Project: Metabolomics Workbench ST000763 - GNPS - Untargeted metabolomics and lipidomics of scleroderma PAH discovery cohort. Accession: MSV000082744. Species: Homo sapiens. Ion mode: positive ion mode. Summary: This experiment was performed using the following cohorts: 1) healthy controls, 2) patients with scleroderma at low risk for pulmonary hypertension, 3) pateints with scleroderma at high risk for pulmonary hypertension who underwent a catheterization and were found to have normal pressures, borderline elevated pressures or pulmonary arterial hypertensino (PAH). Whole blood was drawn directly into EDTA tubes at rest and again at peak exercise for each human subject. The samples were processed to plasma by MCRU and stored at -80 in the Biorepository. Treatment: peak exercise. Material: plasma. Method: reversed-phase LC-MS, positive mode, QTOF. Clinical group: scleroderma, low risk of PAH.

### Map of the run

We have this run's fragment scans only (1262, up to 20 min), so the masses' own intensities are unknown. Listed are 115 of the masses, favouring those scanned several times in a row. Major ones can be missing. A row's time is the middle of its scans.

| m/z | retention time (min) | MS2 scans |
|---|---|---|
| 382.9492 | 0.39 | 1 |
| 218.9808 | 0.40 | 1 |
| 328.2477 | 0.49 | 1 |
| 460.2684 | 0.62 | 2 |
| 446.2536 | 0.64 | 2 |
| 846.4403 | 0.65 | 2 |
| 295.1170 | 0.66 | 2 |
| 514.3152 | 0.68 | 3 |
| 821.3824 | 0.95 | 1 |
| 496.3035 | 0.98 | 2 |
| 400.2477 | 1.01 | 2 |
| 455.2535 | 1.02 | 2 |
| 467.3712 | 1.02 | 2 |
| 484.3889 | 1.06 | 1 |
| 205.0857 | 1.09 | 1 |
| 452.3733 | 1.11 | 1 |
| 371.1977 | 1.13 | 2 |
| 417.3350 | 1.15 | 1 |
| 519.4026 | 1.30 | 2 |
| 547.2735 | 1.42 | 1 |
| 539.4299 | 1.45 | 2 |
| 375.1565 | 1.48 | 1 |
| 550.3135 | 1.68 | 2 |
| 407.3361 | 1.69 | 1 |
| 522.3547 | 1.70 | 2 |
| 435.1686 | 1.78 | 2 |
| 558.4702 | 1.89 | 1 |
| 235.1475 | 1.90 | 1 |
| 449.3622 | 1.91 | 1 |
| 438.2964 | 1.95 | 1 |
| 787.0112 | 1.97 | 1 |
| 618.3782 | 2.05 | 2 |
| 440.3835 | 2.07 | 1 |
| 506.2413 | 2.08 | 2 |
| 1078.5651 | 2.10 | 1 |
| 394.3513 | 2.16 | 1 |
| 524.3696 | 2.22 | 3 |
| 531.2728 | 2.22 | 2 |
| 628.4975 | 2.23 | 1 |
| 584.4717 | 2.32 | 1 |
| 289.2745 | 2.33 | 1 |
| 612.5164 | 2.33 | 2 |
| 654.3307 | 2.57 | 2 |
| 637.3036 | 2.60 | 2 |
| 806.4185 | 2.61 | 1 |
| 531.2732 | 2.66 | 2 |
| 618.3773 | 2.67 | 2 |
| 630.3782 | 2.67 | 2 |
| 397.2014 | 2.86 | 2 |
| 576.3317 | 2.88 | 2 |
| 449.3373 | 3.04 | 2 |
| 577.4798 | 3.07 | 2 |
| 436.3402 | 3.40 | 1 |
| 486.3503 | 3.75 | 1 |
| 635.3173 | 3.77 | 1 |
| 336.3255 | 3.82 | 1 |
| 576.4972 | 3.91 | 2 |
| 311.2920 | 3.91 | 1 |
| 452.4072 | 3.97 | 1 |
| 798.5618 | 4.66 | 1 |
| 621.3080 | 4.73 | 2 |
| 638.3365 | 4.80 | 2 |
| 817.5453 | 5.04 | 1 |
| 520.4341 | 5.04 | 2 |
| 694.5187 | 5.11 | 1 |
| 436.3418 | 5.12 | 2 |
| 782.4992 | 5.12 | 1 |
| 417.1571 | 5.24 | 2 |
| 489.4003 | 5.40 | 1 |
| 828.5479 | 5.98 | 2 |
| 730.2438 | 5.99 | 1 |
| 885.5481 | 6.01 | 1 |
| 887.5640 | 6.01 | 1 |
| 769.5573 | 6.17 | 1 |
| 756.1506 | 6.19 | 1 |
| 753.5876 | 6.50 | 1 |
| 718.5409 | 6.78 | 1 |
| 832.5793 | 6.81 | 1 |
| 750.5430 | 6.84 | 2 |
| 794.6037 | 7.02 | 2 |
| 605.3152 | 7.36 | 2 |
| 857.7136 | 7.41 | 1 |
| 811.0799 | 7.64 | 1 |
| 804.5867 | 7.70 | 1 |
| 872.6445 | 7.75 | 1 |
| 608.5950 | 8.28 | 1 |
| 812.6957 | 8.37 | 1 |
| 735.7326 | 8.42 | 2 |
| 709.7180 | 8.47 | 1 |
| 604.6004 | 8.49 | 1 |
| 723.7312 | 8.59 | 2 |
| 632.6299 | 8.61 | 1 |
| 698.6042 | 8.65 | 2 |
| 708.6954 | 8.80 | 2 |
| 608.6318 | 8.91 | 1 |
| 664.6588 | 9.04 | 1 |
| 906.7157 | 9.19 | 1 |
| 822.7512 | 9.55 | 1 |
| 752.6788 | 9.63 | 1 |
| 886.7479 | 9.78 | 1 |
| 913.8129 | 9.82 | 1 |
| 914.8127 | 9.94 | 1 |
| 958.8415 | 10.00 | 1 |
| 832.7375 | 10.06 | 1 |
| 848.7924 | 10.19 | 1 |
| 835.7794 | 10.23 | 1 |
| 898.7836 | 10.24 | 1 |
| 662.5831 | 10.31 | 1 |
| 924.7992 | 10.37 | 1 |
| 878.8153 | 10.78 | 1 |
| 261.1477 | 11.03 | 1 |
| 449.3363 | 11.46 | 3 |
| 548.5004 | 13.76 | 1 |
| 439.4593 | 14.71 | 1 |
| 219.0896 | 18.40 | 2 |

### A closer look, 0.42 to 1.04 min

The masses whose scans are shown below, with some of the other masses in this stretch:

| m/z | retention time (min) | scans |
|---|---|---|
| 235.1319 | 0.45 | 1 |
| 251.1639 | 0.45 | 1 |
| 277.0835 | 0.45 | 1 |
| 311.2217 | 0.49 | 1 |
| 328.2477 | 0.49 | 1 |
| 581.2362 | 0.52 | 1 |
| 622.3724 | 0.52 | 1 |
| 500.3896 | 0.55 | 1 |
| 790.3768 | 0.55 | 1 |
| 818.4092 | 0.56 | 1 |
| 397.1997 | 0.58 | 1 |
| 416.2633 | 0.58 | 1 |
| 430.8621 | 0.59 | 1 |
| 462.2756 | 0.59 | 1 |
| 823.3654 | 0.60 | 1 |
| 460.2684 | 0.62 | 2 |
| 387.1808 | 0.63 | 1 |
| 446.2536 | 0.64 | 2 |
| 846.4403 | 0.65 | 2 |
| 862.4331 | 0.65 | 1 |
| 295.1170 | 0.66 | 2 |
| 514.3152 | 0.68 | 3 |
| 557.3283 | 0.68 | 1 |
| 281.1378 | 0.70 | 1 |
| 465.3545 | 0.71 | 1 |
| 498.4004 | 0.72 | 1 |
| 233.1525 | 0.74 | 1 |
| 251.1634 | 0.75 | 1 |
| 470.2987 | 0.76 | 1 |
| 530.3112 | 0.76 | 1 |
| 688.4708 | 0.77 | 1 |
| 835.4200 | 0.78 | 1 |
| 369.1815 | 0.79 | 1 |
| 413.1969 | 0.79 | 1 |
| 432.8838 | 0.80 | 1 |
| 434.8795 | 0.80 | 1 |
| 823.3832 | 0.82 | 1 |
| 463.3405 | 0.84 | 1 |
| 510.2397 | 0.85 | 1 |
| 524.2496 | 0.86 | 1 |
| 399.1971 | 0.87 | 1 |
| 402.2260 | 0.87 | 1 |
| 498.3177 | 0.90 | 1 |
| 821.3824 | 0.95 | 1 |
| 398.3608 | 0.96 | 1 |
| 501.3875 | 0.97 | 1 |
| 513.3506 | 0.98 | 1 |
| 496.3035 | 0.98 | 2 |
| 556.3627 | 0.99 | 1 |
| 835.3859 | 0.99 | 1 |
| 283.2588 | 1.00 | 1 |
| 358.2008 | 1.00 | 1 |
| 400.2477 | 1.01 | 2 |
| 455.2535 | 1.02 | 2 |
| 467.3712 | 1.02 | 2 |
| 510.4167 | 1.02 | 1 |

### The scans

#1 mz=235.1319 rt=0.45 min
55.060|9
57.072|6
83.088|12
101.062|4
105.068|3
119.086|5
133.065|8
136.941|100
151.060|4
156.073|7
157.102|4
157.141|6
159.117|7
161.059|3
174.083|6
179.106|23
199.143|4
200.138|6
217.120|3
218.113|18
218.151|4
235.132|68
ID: Ion formula probably C14H19O3+.

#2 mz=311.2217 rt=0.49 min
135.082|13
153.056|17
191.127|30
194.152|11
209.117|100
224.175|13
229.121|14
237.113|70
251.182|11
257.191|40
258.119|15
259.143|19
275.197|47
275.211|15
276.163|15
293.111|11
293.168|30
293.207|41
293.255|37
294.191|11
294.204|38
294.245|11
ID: Ion formula probably C18H31O4+.

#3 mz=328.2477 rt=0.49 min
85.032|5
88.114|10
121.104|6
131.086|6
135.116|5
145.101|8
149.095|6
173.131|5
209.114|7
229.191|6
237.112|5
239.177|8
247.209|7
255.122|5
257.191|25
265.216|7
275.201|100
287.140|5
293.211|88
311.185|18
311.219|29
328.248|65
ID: Ion formula probably C18H34NO4+. Estimated probability 0.70.
Peak formulas, by exact mass:
131.086 C10H11+
145.101 C11H13+
257.191 C18H25O+
265.216 C17H29O2+ loss of CH5NO2
275.201 C18H27O2+ loss of 2 H2O + NH3
293.211 C18H29O3+ loss of H2O + NH3
328.248 C18H34NO4+ precursor

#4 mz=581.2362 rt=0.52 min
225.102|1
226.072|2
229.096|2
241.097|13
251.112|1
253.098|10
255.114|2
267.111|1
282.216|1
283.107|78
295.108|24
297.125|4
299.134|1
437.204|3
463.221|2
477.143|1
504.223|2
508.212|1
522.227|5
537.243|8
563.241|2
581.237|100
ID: Ion formula probably C33H33N4O6+. Estimated probability 0.56.
Peak formulas, by exact mass:
241.097 C14H13N2O2+
253.098 C15H13N2O2+
283.107 C16H15N2O3+
295.108 C17H15N2O3+
297.125 C17H17N2O3+
581.237 C33H33N4O6+ precursor

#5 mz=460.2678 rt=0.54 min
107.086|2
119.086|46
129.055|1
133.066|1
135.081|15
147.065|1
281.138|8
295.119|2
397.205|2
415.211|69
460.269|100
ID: Ion formula probably C26H38NO6+. Estimated probability 0.59.
Peak formulas, by exact mass:
119.086 C9H11+
135.081 C9H11O+
281.138 C15H21O5+
415.211 C24H31O6+ loss of C2H7N
460.269 C26H38NO6+ precursor

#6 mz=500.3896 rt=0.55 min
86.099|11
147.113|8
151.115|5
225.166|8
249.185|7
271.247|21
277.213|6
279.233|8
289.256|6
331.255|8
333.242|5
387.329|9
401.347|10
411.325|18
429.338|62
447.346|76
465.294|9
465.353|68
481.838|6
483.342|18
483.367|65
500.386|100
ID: Precursor loses NH3 to 483.367, H2O + NH3 to 465.353. No confident formula. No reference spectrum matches.

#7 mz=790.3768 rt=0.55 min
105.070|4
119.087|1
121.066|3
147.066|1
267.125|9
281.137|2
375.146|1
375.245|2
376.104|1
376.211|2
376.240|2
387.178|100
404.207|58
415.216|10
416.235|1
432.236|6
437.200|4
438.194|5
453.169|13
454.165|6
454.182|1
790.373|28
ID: Ion formula probably C44H56NO12+. This ion alone may not settle the call.

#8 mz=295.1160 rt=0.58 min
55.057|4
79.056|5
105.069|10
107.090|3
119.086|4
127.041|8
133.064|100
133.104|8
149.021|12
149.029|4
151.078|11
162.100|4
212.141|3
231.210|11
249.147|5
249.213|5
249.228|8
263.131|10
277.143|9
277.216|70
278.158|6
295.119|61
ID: Ion formula probably C15H19O6+. A better scan would help confirm this.

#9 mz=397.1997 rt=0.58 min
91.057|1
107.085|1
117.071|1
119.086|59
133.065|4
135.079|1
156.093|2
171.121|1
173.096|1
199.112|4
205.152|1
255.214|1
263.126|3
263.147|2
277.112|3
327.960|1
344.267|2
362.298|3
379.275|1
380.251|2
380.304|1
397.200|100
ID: Ion formula C24H29O5+; adduct and structure open. A better scan would help confirm this. Estimated probability 0.96.
Peak formulas, by exact mass:
119.086 C9H11+
133.065 C9H9O+
199.112 C14H15O+
397.200 C24H29O5+ precursor

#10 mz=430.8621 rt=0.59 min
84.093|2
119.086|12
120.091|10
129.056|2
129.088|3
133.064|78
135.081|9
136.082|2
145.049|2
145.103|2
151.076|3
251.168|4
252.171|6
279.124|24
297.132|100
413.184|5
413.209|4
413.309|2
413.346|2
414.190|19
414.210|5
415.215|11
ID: Fragments with one fitting formula: 135.081 C9H11O+, 119.086 C9H11+. No confident formula. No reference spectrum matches.

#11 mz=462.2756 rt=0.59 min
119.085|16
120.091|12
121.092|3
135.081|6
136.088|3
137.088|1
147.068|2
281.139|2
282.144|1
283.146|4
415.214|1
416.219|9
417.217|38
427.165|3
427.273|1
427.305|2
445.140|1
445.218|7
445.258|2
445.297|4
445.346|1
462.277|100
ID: Ion formula probably C28H36N3O3+. A better scan would help confirm this. Estimated probability 0.53.
Peak formulas, by exact mass:
119.085 C9H11+
135.081 C9H11O+
136.088 C7H10N3+
283.146 C17H19N2O2+
417.217 C26H29N2O3+ loss of C2H7N
462.277 C28H36N3O3+ precursor

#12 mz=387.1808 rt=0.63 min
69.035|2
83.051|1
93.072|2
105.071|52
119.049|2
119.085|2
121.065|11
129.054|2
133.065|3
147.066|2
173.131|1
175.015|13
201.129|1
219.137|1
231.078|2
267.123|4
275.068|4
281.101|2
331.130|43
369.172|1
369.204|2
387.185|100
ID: Fragments with one fitting formula: 105.071 C8H9+. No confident formula. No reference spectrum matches.

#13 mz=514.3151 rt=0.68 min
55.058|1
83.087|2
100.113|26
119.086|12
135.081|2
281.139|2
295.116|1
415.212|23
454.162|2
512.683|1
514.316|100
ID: Candidate ion formulas, none certain: C30H44NO6+, score 0.55. If C30H44NO6+: assigned ions: 415.212 C24H31O6+, 281.139 C15H21O5+, 135.081 C9H11O+, 119.086 C9H11+, 100.113 C6H14N+. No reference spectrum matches.

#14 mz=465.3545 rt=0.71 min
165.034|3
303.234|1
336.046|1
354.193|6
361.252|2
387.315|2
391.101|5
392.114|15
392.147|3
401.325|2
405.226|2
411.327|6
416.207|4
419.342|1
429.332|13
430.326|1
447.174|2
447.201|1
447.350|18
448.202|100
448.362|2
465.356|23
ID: Ion formula probably C28H49O5+. A better scan would help confirm this. Some main peaks are unassigned, so the spectrum may be mixed.

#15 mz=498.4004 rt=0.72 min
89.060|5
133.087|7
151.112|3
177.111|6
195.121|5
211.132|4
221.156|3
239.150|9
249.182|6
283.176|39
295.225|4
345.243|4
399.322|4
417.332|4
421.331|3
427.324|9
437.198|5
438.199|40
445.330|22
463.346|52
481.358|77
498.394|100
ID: Fragments with one fitting formula: 133.087 C6H13O3+, 89.060 C4H9O2+. No confident formula. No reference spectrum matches.

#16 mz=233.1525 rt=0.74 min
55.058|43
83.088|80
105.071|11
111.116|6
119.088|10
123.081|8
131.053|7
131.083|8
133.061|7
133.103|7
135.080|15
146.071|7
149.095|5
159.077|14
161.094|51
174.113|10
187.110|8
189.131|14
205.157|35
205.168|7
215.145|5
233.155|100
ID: Ion formula probably C15H21O2+.

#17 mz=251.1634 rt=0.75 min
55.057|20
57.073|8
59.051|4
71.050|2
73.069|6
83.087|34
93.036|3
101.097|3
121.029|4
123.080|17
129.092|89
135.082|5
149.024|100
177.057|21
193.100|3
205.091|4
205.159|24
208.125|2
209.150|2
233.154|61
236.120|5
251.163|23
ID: [M+H]+ of C15H22O3, probably Gemfibrozil, Cc1ccc(C)c(OCCCC(C)(C)C(=O)O)c1. Estimated probability 0.75. Likely class: Phenol ethers.
Possible structures for C15H22O3 [M+H]+ (probability):
Gemfibrozil, Cc1ccc(C)c(OCCCC(C)(C)C(=O)O)c1 (75%)
not listed (25%)
Peak formulas, by exact mass:
121.029 C7H5O2+
123.080 C8H11O+ (piece *Oc1cc(C)ccc1C)
129.092 C7H13O2+ (piece *CCCC(C)(C)C(=O)O)
205.159 C14H21O+ loss of CH2O2
233.154 C15H21O2+ loss of H2O
251.163 C15H23O3+ precursor

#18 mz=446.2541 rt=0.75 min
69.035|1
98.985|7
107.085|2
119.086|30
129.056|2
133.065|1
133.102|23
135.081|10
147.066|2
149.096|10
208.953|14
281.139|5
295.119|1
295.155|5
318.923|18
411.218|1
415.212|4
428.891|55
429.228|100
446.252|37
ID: Ion formula probably C25H36NO6+. This ion alone may not settle the call. Estimated probability 0.50.
Peak formulas, by exact mass:
119.086 C9H11+
133.102 C10H13+
135.081 C9H11O+
149.096 C10H13O+
281.139 C15H21O5+
295.155 C16H23O5+
429.228 C25H33O6+ loss of NH3
446.252 C25H36NO6+ precursor

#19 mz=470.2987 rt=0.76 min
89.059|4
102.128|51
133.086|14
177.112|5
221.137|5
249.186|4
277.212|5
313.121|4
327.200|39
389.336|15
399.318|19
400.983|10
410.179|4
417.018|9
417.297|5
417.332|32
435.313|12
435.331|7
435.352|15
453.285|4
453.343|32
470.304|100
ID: Fragments with one fitting formula: 102.128 C6H16N+, 89.059 C4H9O2+. No confident formula. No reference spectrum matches.

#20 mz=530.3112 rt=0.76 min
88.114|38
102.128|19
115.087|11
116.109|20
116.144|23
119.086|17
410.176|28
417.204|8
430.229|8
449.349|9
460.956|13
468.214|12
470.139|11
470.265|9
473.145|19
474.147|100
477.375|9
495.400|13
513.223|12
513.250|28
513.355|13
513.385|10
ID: Fragments with one fitting formula: 119.086 C9H11+, 116.144 C7H18N+, 115.087 C5H11N2O+, 102.128 C6H16N+. No confident formula. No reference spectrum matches.

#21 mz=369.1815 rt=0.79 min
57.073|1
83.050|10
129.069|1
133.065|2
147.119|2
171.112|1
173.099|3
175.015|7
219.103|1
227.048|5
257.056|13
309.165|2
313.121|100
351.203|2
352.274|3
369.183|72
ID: Ion formula probably C21H25N2O4+. Estimated probability 0.73.
Peak formulas, by exact mass:
83.050 C5H7O+
257.056 C13H9N2O4+
313.121 C17H17N2O4+ loss of C4H8
369.183 C21H25N2O4+ precursor

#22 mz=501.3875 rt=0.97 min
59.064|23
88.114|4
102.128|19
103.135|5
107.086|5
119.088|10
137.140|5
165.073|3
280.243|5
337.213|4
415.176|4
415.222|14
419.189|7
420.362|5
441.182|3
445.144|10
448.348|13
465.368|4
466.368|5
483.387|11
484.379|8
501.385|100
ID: Precursor loses 2 H2O to 465.368. Fragments with one fitting formula: 107.086 C8H11+, 102.128 C6H16N+. No confident formula. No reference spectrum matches.

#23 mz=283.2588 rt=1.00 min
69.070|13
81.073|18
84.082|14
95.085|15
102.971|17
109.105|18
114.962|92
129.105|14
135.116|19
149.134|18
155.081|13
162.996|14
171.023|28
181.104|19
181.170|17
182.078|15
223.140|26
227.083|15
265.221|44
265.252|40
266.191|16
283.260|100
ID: Fragments with one fitting formula: 69.070 C5H9+. No confident formula. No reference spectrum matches.

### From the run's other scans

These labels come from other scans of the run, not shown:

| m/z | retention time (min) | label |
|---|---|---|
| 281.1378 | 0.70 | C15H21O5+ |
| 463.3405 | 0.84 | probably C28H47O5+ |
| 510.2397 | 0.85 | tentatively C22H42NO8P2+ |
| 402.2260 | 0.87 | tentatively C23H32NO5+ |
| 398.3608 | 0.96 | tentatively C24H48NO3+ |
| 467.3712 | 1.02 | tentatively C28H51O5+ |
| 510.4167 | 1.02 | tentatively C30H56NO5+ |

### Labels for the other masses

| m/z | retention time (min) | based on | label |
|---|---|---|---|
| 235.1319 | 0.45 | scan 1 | tentatively C14H19O3+ |
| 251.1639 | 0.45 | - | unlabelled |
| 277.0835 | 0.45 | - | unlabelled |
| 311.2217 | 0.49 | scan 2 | tentatively C18H31O4+ |
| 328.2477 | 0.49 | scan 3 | tentatively C18H34NO4+ |
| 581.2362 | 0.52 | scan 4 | tentatively C33H33N4O6+ |
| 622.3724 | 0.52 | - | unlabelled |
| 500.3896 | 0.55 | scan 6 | unlabelled |
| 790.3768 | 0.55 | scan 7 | tentatively C44H56NO12+ |
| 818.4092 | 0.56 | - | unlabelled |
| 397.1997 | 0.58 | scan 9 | probably C24H29O5+ |
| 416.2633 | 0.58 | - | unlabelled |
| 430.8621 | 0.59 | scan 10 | unlabelled |
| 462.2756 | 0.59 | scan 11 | tentatively C28H36N3O3+ |
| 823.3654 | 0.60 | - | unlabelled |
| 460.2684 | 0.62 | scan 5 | tentatively C26H38NO6+ |
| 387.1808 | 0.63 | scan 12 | unlabelled |
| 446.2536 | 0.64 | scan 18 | tentatively C25H36NO6+ |
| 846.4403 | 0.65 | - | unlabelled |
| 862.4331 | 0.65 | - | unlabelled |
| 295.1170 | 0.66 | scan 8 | tentatively C15H19O6+ |
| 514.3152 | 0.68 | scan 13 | unlabelled |
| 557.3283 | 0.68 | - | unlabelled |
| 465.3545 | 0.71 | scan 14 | tentatively C28H49O5+ (the spectrum may be mixed) |
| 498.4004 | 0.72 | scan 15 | unlabelled |
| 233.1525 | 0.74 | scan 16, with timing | probably [M+H-H2O]+ of the molecule that gives 251.1634 (likely Gemfibrozil) |
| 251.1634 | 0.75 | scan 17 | likely Gemfibrozil, C15H22O3 [M+H]+ |
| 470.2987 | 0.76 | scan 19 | unlabelled |
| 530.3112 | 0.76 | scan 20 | unlabelled |
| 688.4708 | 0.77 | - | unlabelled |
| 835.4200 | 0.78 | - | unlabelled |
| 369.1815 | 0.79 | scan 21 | tentatively C21H25N2O4+ |
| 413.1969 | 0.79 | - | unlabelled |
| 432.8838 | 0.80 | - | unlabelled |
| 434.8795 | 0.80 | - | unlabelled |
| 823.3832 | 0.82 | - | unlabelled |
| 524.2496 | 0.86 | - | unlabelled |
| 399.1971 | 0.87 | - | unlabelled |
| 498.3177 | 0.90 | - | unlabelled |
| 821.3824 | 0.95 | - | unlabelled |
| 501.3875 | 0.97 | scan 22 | unlabelled |
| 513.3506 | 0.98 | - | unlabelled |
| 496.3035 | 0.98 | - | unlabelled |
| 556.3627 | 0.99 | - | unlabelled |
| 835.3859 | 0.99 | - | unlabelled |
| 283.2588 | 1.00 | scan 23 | unlabelled |
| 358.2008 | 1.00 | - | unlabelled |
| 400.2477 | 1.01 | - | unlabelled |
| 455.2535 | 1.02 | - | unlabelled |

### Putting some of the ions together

- At 0.75 min, 2 masses probably come from one molecule, likely Gemfibrozil (C15H22O3): 251.1634 [M+H]+ and 233.1525 [M+H-H2O]+.